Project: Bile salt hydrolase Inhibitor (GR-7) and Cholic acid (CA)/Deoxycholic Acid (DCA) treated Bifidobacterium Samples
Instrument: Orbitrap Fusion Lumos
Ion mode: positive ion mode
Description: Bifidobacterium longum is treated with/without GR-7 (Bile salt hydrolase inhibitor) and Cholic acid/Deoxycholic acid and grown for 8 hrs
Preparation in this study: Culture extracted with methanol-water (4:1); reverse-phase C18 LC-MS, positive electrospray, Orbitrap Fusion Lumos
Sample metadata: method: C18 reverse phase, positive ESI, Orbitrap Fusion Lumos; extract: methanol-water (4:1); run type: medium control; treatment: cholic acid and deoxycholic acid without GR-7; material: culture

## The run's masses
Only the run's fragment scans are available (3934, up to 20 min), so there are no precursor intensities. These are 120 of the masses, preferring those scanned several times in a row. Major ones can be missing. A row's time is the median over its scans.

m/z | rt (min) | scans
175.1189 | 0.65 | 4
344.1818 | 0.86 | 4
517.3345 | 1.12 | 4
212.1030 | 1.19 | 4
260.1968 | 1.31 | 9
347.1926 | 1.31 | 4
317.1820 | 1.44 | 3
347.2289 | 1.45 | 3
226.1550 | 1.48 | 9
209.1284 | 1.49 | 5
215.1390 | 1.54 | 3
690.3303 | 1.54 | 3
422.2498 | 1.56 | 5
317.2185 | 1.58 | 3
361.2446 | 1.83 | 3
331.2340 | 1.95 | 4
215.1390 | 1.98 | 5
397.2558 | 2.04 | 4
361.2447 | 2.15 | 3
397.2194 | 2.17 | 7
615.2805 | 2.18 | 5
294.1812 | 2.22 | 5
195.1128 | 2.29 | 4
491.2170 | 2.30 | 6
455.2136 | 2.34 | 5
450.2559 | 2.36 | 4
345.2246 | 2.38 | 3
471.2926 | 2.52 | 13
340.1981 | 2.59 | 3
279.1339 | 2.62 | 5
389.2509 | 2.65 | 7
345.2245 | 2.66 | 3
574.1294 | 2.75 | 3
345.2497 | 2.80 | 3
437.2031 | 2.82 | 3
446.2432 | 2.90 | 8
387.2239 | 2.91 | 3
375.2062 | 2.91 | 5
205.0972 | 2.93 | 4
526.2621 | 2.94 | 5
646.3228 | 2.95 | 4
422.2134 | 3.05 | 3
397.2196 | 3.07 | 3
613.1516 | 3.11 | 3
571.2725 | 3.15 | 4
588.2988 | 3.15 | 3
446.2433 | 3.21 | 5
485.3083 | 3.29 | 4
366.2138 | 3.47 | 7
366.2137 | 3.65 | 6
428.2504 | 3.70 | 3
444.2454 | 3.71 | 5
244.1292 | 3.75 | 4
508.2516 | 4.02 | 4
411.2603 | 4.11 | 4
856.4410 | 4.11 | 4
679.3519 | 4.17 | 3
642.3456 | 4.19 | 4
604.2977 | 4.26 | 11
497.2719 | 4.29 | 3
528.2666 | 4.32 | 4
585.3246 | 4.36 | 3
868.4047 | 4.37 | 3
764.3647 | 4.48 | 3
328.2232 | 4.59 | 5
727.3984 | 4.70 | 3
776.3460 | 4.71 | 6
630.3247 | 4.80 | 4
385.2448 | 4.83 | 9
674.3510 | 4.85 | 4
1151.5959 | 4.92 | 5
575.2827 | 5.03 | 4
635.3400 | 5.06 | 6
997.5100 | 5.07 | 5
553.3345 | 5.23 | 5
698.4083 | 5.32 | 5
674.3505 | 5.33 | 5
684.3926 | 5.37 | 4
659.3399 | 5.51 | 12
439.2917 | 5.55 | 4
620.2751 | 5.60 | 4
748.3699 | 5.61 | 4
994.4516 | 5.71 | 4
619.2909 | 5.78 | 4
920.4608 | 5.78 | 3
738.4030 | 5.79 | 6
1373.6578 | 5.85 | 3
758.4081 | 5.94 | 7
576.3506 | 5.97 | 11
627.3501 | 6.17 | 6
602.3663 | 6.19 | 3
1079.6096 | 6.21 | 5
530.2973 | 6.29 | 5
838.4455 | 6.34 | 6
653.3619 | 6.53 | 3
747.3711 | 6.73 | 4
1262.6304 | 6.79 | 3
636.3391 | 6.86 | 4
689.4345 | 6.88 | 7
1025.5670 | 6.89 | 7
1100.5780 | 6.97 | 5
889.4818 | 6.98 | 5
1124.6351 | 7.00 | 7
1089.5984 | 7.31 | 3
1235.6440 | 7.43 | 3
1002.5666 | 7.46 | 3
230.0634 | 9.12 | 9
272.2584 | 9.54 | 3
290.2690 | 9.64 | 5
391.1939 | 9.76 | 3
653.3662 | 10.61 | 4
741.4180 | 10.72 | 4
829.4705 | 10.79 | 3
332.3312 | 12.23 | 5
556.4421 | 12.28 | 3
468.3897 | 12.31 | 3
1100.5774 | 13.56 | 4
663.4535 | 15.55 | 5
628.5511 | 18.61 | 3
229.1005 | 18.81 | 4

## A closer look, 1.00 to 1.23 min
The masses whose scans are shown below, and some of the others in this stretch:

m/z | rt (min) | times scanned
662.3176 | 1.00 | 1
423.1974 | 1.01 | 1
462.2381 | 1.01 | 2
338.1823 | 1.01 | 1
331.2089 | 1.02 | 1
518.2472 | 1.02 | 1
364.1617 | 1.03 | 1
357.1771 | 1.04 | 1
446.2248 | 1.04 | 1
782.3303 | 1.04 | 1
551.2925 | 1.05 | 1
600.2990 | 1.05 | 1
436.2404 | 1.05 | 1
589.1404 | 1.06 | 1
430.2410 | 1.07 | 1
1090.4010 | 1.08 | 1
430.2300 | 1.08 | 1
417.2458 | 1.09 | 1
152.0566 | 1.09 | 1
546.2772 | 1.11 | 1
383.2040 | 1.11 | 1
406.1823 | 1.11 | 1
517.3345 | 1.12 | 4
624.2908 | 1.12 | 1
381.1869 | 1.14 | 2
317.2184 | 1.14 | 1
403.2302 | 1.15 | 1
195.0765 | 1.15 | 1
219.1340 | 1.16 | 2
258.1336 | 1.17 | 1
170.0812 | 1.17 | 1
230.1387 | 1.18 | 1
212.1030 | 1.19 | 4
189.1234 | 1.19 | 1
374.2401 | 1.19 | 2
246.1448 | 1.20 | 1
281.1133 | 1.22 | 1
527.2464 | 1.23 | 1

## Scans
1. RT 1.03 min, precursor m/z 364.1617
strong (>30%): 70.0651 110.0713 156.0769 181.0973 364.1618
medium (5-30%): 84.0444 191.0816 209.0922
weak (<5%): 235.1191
C16H22N5O5+; most likely C16H21N5O5 as [M+H]+. No structure assigned. Confidence 0.91.
Peaks:
70.0651: C4H8N+
84.0444: C4H6NO+
110.0713: C5H8N3+
156.0769: C6H10N3O2+
181.0973: C9H13N2O2+ loss of C7H9N3O3
191.0816: C10H11N2O2+ loss of C6H11N3O3
209.0922: C10H13N2O3+ loss of C6H9N3O2
235.1191: C11H15N4O2+ loss of C5H7NO3
364.1618: C16H22N5O5+ precursor
Candidates, with the chance of each:
O=C1CCC(C(=O)N2CCCC2C(=O)NC(Cc2cnc[nH]2)C(=O)O)N1 as [M+H]+ (in silico) (0.17)
NC(CCC(=O)O)C(=O)N1CCCC1C(=O)NC(Cc1cnc[nH]1)C(=O)O as [M+H-H2O]+ (0.08)
O=C1CCC(C(=O)NC(CC2C=NC=N2)C(=O)N2CCCC2C(=O)O)N1 as [M+H]+ (0.03)
none of these (0.72)

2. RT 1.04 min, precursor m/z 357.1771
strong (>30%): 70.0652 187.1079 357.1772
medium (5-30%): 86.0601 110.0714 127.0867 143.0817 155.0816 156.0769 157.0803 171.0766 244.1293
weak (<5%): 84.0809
C15H25N4O6+; most likely C15H24N4O6 as [M+H]+. No structure assigned. Confidence 0.94.
Peaks:
70.0652: C4H8N+
84.0809: C5H10N+
86.0601: C4H8NO+
110.0714: C5H8N3+
127.0867: C6H11N2O+
143.0817: C6H11N2O2+
155.0816: C7H11N2O2+
156.0769: C6H10N3O2+
171.0766: C7H11N2O3+ loss of C8H14N2O3
187.1079: C8H15N2O3+ loss of C7H10N2O3
244.1293: C10H18N3O4+ loss of C5H7NO2
357.1772: C15H25N4O6+ precursor
Candidates for C15H24N4O6 [M+H]+, with the chance of each:
CC(NC(=O)C1CCCN1C(=O)CNC(=O)C1CC(O)CN1)C(=O)O (in silico) (0.18)
none of these (0.82)

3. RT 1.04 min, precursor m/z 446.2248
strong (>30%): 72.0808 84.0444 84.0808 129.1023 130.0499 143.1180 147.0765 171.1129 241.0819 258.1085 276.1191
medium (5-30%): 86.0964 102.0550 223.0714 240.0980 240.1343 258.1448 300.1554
Best ion formula, uncertain: C18H32N5O8+. Confidence 0.65.
Peaks:
72.0808: C4H10N+
84.0444: C4H6NO+
84.0808: C5H10N+
86.0964: C5H12N+
102.0550: C4H8NO2+
129.1023: C6H13N2O+
130.0499: C5H8NO3+
143.1180: C7H15N2O+
147.0765: C5H11N2O3+
171.1129: C8H15N2O2+
223.0714: C10H11N2O4+
240.0980: C10H14N3O4+
240.1343: C11H18N3O3+
241.0819: C10H13N2O5+
258.1085: C10H16N3O5+ loss of C8H16N2O3
258.1448: C11H20N3O4+ loss of C7H12N2O4
276.1191: C10H18N3O6+ loss of C8H14N2O2
300.1554: C13H22N3O5+ loss of C5H10N2O3

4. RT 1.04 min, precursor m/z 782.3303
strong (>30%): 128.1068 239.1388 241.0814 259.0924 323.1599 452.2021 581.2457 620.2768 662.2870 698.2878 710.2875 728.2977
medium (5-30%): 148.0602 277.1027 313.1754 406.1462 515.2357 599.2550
Mass differences fit 3 H2O to 728.2977, C6H10O5 to 620.2768. Fragments with one fitting formula: 148.0602 C5H10NO4+, 128.1068 C7H14NO+. No confident formula. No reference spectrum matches.

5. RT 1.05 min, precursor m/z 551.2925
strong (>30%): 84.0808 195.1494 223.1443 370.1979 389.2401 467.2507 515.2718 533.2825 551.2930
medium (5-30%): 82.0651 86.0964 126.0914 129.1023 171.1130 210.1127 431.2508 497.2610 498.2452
Best ion formula, uncertain: C23H43N4O11+. Confidence 0.58.
Peaks:
82.0651: C5H8N+
84.0808: C5H10N+
86.0964: C5H12N+
126.0914: C7H12NO+
129.1023: C6H13N2O+
171.1130: C8H15N2O2+
195.1494: C11H19N2O+
210.1127: C11H16NO3+
223.1443: C12H19N2O2+
370.1979: C17H28N3O6+ loss of C6H15NO5
389.2401: C17H33N4O6+ loss of C6H10O5
467.2507: C22H35N4O7+
497.2610: C23H37N4O8+ loss of 3 H2O
498.2452: C23H36N3O9+ loss of 2 H2O + NH3
515.2718: C23H39N4O9+ loss of 2 H2O
533.2825: C23H41N4O10+ loss of H2O
551.2930: C23H43N4O11+ precursor

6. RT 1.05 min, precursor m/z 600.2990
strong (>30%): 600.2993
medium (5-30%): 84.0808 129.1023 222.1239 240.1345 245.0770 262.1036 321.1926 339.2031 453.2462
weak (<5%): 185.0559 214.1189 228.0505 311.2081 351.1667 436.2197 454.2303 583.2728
C25H42N7O10+; most likely C25H41N7O10 as [M+H]+. No structure assigned. Confidence 0.99. Likely class: Peptidomimetics.
Peaks:
84.0808: C5H10N+
129.1023: C6H13N2O+
185.0559: C7H9N2O4+
214.1189: C9H16N3O3+
222.1239: C11H16N3O2+
228.0505: C9H10NO6+
240.1345: C11H18N3O3+
311.2081: C15H27N4O3+
321.1926: C16H25N4O3+
339.2031: C16H27N4O4+
351.1667: C16H23N4O5+
436.2197: C20H30N5O6+ loss of C5H12N2O4
453.2462: C20H33N6O6+ loss of C5H9NO4
454.2303: C20H32N5O7+ loss of C5H10N2O3
583.2728: C25H39N6O10+ loss of NH3
600.2993: C25H42N7O10+ precursor
Candidates for C25H41N7O10 [M+H]+, with the chance of each:
CC(C)C(NC(=O)C(CCCCN)NC(=O)C1CCC(=O)N1)C(=O)NC(CC(N)=O)C(=O)NC(CCC(=O)O)C(=O)O (in silico) (0.13)
none of these (0.87)

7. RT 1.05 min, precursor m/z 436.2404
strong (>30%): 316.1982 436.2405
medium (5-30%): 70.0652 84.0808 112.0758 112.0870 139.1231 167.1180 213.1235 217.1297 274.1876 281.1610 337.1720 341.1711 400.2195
Mass differences fit C6H10O5 to 274.1876. Formula candidates: C17H34N5O8+, score 0.71. Top candidate: [M+H]+ of C17H33N5O8. Assuming C17H34N5O8+: peaks explained: 400.2195 C17H30N5O6+, 341.1711 C16H25N2O6+, 337.1720 C12H25N4O7+, 316.1982 C13H26N5O4+, 274.1876 C11H24N5O3+, 217.1297 C8H17N4O3+, 213.1235 C10H17N2O3+, 167.1180 C9H15N2O+, 139.1231 C8H15N2+, 112.0870 C5H10N3+, 112.0758 C6H10NO+, 84.0808 C5H10N+, 70.0652 C4H8N+. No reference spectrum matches.

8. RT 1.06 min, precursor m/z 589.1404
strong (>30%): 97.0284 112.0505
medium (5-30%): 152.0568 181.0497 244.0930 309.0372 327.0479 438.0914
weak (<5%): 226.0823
Tentatively Nc1ccn(C2OC(COP(=O)(O)OC3C(CO)OC(n4cnc5c(=O)[nH]c(N)nc54)C3O)C(O)C2O)c(=O)n1 or a related isomer (C19H25N8O12P, [M+H]+). Confidence 0.52. Likely class: Pyrimidine nucleotides.
Peaks:
97.0284: C5H5O2+
112.0505: C4H6N3O+
152.0568: C5H6N5O+
181.0497: C9H9O4+
226.0823: C9H12N3O4+
Candidates for C19H25N8O12P [M+H]+, with the chance of each:
Nc1ccn(C2OC(COP(=O)(O)OC3C(CO)OC(n4cnc5c(=O)[nH]c(N)nc54)C3O)C(O)C2O)c(=O)n1 (0.16)
Nc1ccn(C2OC(CO)C(OP(=O)(O)OCC3OC(n4cnc5c(=O)[nH]c(N)nc54)C(O)C3O)C2O)c(=O)n1 (0.06)
N=c1ccn(C2OC(CO)C(O)C2OP(=O)(O)OCC2OC(n3cnc4c(O)nc(=N)[nH]c43)C(O)C2O)c(O)n1 (0.03)
none of these (0.75)

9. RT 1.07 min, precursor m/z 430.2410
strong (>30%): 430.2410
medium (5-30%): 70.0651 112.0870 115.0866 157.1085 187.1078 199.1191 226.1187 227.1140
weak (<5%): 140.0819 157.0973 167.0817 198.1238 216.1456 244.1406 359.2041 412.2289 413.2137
C17H32N7O6+; most likely C17H31N7O6 as [M+H]+. No structure assigned. Confidence 1.00.
Peaks:
70.0651: C4H8N+
112.0870: C5H10N3+
115.0866: C5H11N2O+
140.0819: C6H10N3O+
157.0973: C7H13N2O2+
157.1085: C6H13N4O+
167.0817: C8H11N2O2+
187.1078: C8H15N2O3+
198.1238: C9H16N3O2+
199.1191: C8H15N4O2+
216.1456: C8H18N5O2+
226.1187: C10H16N3O3+
227.1140: C9H15N4O3+
244.1406: C9H18N5O3+ loss of C8H14N2O3
359.2041: C14H27N6O5+ loss of C3H5NO
412.2289: C17H30N7O5+ loss of H2O
413.2137: C17H29N6O6+ loss of NH3
430.2410: C17H32N7O6+ precursor

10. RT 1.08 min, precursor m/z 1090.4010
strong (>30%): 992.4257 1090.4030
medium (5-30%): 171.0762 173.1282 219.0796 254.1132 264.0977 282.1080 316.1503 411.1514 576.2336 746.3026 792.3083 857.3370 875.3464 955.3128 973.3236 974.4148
Mass differences fit H3PO4 to 992.4257. Fragments with one fitting formula: 173.1282 C8H17N2O2+, 171.0762 C7H11N2O3+. No confident formula. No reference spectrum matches.

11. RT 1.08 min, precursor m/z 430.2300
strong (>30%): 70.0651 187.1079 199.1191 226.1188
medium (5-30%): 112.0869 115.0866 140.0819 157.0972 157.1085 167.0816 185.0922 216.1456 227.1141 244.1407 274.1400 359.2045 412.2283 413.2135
C18H32N5O7+; most likely C18H31N5O7 as [M+H]+. No structure assigned. Confidence 0.78.
Peaks:
70.0651: C4H8N+
112.0869: C5H10N3+
115.0866: C5H11N2O+
140.0819: C6H10N3O+
157.0972: C7H13N2O2+
157.1085: C6H13N4O+
167.0816: C8H11N2O2+
185.0922: C8H13N2O3+
187.1079: C8H15N2O3+
199.1191: C8H15N4O2+
216.1456: C8H18N5O2+
226.1188: C10H16N3O3+
227.1141: C9H15N4O3+
244.1407: C9H18N5O3+ loss of C9H14O4
274.1400: C11H20N3O5+ loss of C7H12N2O2
359.2045: C16H29N3O6+•

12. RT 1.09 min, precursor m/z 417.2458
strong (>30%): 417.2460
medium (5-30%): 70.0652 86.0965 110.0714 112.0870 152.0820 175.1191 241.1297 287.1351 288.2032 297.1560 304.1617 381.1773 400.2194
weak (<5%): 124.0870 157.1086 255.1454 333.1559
Tentatively Arg-Glu-Ile, CCC(C)C(NC(=O)C(CCC(=O)O)NC(=O)C(N)CCCN=C(N)N)C(=O)O or a related isomer (C17H32N6O6, [M+H]+). Confidence 0.50. Likely class: Polypeptides.
Peaks:
70.0652: C4H8N+
86.0965: C5H12N+
110.0714: C5H8N3+
112.0870: C5H10N3+
124.0870: C6H10N3+
152.0820: C7H10N3O+
157.1086: C6H13N4O+
175.1191: C6H15N4O2+
241.1297: C10H17N4O3+ loss of C7H16N2O3
255.1454: C11H19N4O3+ loss of C6H14N2O3
287.1351: C11H19N4O5+ loss of C6H14N2O
288.2032: C12H26N5O3+ loss of C5H7NO3
297.1560: C13H21N4O4+ loss of C4H12N2O2
304.1617: C11H22N5O5+ loss of C6H11NO
400.2194: C17H30N5O6+ loss of NH3
417.2460: C17H33N6O6+ precursor

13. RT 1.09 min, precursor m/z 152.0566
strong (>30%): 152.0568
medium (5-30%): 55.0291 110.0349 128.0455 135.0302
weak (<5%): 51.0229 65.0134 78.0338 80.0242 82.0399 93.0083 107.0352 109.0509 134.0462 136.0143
The ion is C5H6N5O+. Confidence 1.00. Likely class: Imidazopyrimidines.
Peaks:
55.0291: C2H3N2+ loss of C3H3N3O
65.0134: C3HN2+ loss of C2H5N3O
80.0242: C3H2N3+ loss of C2H4N2O
82.0399: C3H4N3+ loss of C2H2N2O
93.0083: C4HN2O+ loss of CH5N3
107.0352: C4H3N4+ loss of CH3NO
109.0509: C4H5N4+ loss of HNCO
110.0349: C4H4N3O+ loss of CH2N2
134.0462: C5H4N5+ loss of H2O
135.0302: C5H3N4O+ loss of NH3
152.0568: C5H6N5O+ precursor

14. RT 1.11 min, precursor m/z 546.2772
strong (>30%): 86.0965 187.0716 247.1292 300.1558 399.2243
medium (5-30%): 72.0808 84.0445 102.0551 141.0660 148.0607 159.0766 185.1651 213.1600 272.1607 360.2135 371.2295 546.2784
C23H40N5O10+; most likely C23H39N5O10 as [M+H]+. No structure assigned. Confidence 0.96.
Peaks:
72.0808: C4H10N+
84.0445: C4H6NO+
86.0965: C5H12N+
102.0551: C4H8NO2+
141.0660: C6H9N2O2+
148.0607: C5H10NO4+
159.0766: C6H11N2O3+
185.1651: C10H21N2O+
187.0716: C7H11N2O4+
213.1600: C11H21N2O2+
247.1292: C10H19N2O5+
272.1607: C12H22N3O4+
300.1558: C13H22N3O5+
360.2135: C16H30N3O6+ loss of C7H10N2O4
371.2295: C17H31N4O5+ loss of C6H9NO5
399.2243: C18H31N4O6+ loss of C5H9NO4
546.2784: C23H40N5O10+ precursor
Candidates for C23H39N5O10 [M+H]+, with the chance of each:
CCC(C)C(NC(=O)C(CCC(=O)O)NC(=O)CN)C(=O)NC(C(=O)NC(CCC(=O)O)C(=O)O)C(C)C (in silico) (0.13)
none of these (0.87)

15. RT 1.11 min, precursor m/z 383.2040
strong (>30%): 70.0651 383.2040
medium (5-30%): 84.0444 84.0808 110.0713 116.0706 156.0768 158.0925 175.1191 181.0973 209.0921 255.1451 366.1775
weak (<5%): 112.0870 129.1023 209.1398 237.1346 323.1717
C16H27N6O5+; most likely C16H26N6O5 as [M+H]+. No structure assigned. Confidence 0.97. Likely class: Polypeptides.
Peaks:
70.0651: C4H8N+
84.0444: C4H6NO+
84.0808: C5H10N+
110.0713: C5H8N3+
112.0870: C5H10N3+
116.0706: C5H10NO2+
129.1023: C6H13N2O+
156.0768: C6H10N3O2+
158.0925: C6H12N3O2+
175.1191: C6H15N4O2+
181.0973: C9H13N2O2+
209.0921: C10H13N2O3+ loss of C6H14N4O2
209.1398: C10H17N4O+ loss of C6H10N2O4
237.1346: C11H17N4O2+ loss of C5H10N2O3
255.1451: C11H19N4O3+ loss of C5H8N2O2
323.1717: C15H23N4O4+ loss of CH4N2O
366.1775: C16H24N5O5+ loss of NH3
383.2040: C16H27N6O5+ precursor
Candidates for C16H26N6O5 [M+H]+, with the chance of each:
PyroGlu-Pro-Arg, NC(N)=NCCCC(NC(=O)C1CCCN1C(=O)C1CCC(=O)N1)C(=O)O (0.47)
none of these (0.53)

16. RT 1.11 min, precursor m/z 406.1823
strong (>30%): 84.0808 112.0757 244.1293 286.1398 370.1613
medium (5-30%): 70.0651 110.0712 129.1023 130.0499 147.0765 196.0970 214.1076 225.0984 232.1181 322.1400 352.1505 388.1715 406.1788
Level 4: C16H27N3O9 | [M+H]+.
Peaks:
70.0651: C4H8N+
84.0808: C5H10N+
110.0712: C5H8N3+
112.0757: C6H10NO+
129.1023: C6H13N2O+
130.0499: C5H8NO3+
147.0765: C5H11N2O3+
196.0970: C10H14NO3+
214.1076: C10H16NO4+ loss of C6H12N2O5
232.1181: C10H18NO5+ loss of C6H10N2O4
244.1293: C10H18N3O4+ loss of C6H10O5
286.1398: C12H20N3O5+ loss of C4H8O4
322.1400: C15H20N3O5+
352.1505: C16H22N3O6+ loss of 3 H2O
370.1613: C16H24N3O7+ loss of 2 H2O
388.1715: C16H26N3O8+ loss of H2O
406.1788: C16H28N3O9+ precursor

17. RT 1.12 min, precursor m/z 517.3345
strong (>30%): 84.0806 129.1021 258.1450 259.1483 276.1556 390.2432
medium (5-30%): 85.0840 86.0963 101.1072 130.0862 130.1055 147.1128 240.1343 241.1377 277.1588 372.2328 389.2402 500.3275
C23H45N6O7+; most likely C23H44N6O7 as [M+H]+. No structure assigned. Confidence 0.93. Likely class: Polypeptides.
Peaks:
84.0806: C5H10N+
86.0963: C5H12N+
101.1072: C5H13N2+
129.1021: C6H13N2O+
130.0862: C6H12NO2+
147.1128: C6H15N2O2+
240.1343: C11H18N3O3+
258.1450: C11H20N3O4+
276.1556: C11H22N3O5+
389.2402: C17H33N4O6+ loss of C6H12N2O

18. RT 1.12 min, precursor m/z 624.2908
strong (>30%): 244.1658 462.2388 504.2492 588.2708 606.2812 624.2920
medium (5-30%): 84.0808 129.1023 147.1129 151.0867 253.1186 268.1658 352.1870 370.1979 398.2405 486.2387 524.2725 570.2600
Mass differences fit H2O to 606.2812, 3 H2O to 570.2600, C6H10O5 to 462.2388. Fragments with one fitting formula: 151.0867 C8H11N2O+, 147.1129 C6H15N2O2+, 129.1023 C6H13N2O+, 84.0808 C5H10N+. Formula candidates: C33H42N3O9+, score 0.19. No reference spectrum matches.

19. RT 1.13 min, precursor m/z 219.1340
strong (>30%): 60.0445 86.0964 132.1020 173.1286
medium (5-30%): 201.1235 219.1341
Putatively Serylleucine (C9H18N2O4, [M+H]+): C(=O)(NC(CC(C)C)C(=O)O)C(N)CO Stereochemistry is not determined.
Peaks:
60.0445: C2H6NO+ loss of C7H13NO3
86.0964: C5H12N+ loss of C4H7NO4
132.1020: C6H14NO2+ loss of C3H5NO2
173.1286: C8H17N2O2+ loss of CH2O2
201.1235: C9H17N2O3+ loss of H2O
219.1341: C9H19N2O4+ precursor

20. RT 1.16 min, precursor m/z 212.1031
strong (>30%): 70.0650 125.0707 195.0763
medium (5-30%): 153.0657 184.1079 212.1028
C9H14N3O3+; most likely C9H13N3O3 as [M+H]+. No structure assigned. Confidence 0.98. Likely class: Carboxylic acids and derivatives.
Peaks:
70.0650: C4H8N+ loss of C5H6N2O3
125.0707: C6H9N2O+ loss of C3H5NO2
153.0657: C7H9N2O2+ loss of C2H5NO
184.1079: C8H14N3O2+ loss of CO
195.0763: C9H11N2O3+ loss of NH3
212.1028: C9H14N3O3+ precursor
Candidates for C9H13N3O3 [M+H]+, with the chance of each:
NC(=O)CC1NC(=O)C2CCCN2C1=O (in silico) (0.12)
none of these (0.88)

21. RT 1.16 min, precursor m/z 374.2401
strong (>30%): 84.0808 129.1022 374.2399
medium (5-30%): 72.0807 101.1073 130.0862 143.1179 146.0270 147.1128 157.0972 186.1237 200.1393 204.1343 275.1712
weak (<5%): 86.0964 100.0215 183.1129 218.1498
C16H32N5O5+; most likely C16H31N5O5 as [M+H]+. No structure assigned. Confidence 0.99. Likely class: Polypeptides.
Peaks:
72.0807: C4H10N+
84.0808: C5H10N+
86.0964: C5H12N+
101.1073: C5H13N2+
129.1022: C6H13N2O+
130.0862: C6H12NO2+
143.1179: C7H15N2O+
147.1128: C6H15N2O2+
157.0972: C7H13N2O2+
183.1129: C9H15N2O2+ loss of C7H17N3O3
186.1237: C8H16N3O2+ loss of C8H16N2O3
200.1393: C9H18N3O2+ loss of C7H14N2O3
204.1343: C8H18N3O3+ loss of C8H14N2O2
218.1498: C9H20N3O3+ loss of C7H12N2O2
275.1712: C11H23N4O4+ loss of C5H9NO
374.2399: C16H32N5O5+ precursor

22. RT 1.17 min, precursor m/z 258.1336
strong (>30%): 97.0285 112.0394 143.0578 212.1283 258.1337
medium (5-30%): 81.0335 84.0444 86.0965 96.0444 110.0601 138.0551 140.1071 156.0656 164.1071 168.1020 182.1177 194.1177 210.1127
The ion is C12H20NO5+. Confidence 0.99.
Peaks:
81.0335: C5H5O+ loss of C7H15NO4
84.0444: C4H6NO+ loss of C8H14O4
86.0965: C5H12N+ loss of C7H8O5
96.0444: C5H6NO+ loss of C7H14O4
97.0285: C5H5O2+ loss of C7H15NO3
110.0601: C6H8NO+ loss of C6H12O4
112.0394: C5H6NO2+ loss of C7H14O3
138.0551: C7H8NO2+ loss of C5H12O3
140.1071: C8H14NO+ loss of C4H6O4
156.0656: C7H10NO3+ loss of C5H10O2
164.1071: C10H14NO+ loss of C2H6O4
168.1020: C9H14NO2+ loss of C3H6O3
182.1177: C10H16NO2+ loss of C2H4O3
194.1177: C11H16NO2+ loss of CH2O2 + H2O
210.1127: C11H16NO3+ loss of CH4O2
212.1283: C11H18NO3+ loss of CH2O2
258.1337: C12H20NO5+ precursor

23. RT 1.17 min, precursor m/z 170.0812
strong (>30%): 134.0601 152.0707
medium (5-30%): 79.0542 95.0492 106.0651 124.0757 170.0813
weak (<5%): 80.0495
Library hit: pyridoxine; C8H11NO3; [M+H]+; Cc1ncc(CO)c(CO)c1O. Compound class: Pyridines and derivatives.
Peaks:
79.0542: C6H7+ loss of C2H5NO3
106.0651: C7H8N+ loss of CH2O2 + H2O
124.0757: C7H10NO+ loss of CH2O2
134.0601: C8H8NO+ loss of 2 H2O
152.0707: C8H10NO2+ loss of H2O
170.0813: C8H12NO3+ precursor

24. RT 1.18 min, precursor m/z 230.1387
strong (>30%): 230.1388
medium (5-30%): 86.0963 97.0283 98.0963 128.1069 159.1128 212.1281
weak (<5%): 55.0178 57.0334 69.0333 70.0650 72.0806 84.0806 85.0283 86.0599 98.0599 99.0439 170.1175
The ion is C11H20NO4+. Confidence 0.99.
Peaks:
55.0178: C3H3O+ loss of C8H17NO3
57.0334: C3H5O+ loss of C8H15NO3
69.0333: C4H5O+ loss of C7H15NO3
70.0650: C4H8N+ loss of C7H12O4
72.0806: C4H10N+ loss of C7H10O4
84.0806: C5H10N+ loss of C6H10O4
85.0283: C4H5O2+ loss of C7H15NO2
86.0599: C4H8NO+ loss of C7H12O3
86.0963: C5H12N+ loss of C6H8O4
97.0283: C5H5O2+ loss of C6H15NO2
98.0599: C5H8NO+ loss of C6H12O3
98.0963: C6H12N+ loss of C5H8O4
99.0439: C5H7O2+ loss of C6H13NO2
128.1069: C7H14NO+ loss of C4H6O3
170.1175: C9H16NO2+ loss of C2H4O2
212.1281: C11H18NO3+ loss of H2O
230.1388: C11H20NO4+ precursor

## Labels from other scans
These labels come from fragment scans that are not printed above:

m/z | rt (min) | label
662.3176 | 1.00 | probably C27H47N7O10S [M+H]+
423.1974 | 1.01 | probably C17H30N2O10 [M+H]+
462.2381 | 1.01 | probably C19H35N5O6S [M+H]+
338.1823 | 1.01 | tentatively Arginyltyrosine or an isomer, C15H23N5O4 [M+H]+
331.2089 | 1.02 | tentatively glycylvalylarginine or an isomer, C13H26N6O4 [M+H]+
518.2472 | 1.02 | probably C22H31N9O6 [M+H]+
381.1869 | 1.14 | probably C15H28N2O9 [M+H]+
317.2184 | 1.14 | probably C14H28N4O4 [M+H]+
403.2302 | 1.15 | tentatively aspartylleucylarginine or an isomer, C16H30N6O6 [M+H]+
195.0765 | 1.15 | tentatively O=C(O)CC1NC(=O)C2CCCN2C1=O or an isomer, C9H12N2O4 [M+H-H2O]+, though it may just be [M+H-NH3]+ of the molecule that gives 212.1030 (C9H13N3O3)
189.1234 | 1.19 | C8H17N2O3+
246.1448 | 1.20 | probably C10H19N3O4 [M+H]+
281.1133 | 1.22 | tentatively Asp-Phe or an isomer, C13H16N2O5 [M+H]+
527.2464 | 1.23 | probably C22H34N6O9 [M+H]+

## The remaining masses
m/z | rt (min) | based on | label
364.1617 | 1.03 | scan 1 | probably C16H21N5O5 [M+H]+
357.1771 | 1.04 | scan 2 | probably C15H24N4O6 [M+H]+
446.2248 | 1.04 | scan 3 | tentatively C18H32N5O8+
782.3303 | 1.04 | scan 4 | no label
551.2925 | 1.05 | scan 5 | tentatively C23H43N4O11+
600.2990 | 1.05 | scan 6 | probably C25H41N7O10 [M+H]+
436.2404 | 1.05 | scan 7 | no label
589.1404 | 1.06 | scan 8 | tentatively Nc1ccn(C2OC(COP(=O)(O)OC3C(CO)OC(n4cnc5c(=O)[nH]c(N)nc54)C3O)C(O)C2O)c(=O)n1 or an isomer, C19H25N8O12P [M+H]+
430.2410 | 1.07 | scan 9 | probably C17H31N7O6 [M+H]+
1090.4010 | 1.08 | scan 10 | no label
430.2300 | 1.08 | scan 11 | probably C18H31N5O7 [M+H]+
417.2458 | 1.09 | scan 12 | tentatively Arg-Glu-Ile or an isomer, C17H32N6O6 [M+H]+
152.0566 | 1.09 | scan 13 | C5H6N5O+
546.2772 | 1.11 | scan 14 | probably C23H39N5O10 [M+H]+
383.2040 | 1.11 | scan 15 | probably C16H26N6O5 [M+H]+
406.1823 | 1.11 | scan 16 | probably C16H27N3O9 [M+H]+
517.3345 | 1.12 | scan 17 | probably C23H44N6O7 [M+H]+
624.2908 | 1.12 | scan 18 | no label
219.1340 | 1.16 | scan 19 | putatively Serylleucine or an isomer, C9H18N2O4 [M+H]+
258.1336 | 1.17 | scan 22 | C12H20NO5+
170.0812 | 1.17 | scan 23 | putatively pyridoxine, C8H11NO3 [M+H]+
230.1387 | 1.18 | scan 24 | C11H20NO4+
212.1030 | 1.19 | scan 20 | probably C9H13N3O3 [M+H]+
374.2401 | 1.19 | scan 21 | probably C16H31N5O5 [M+H]+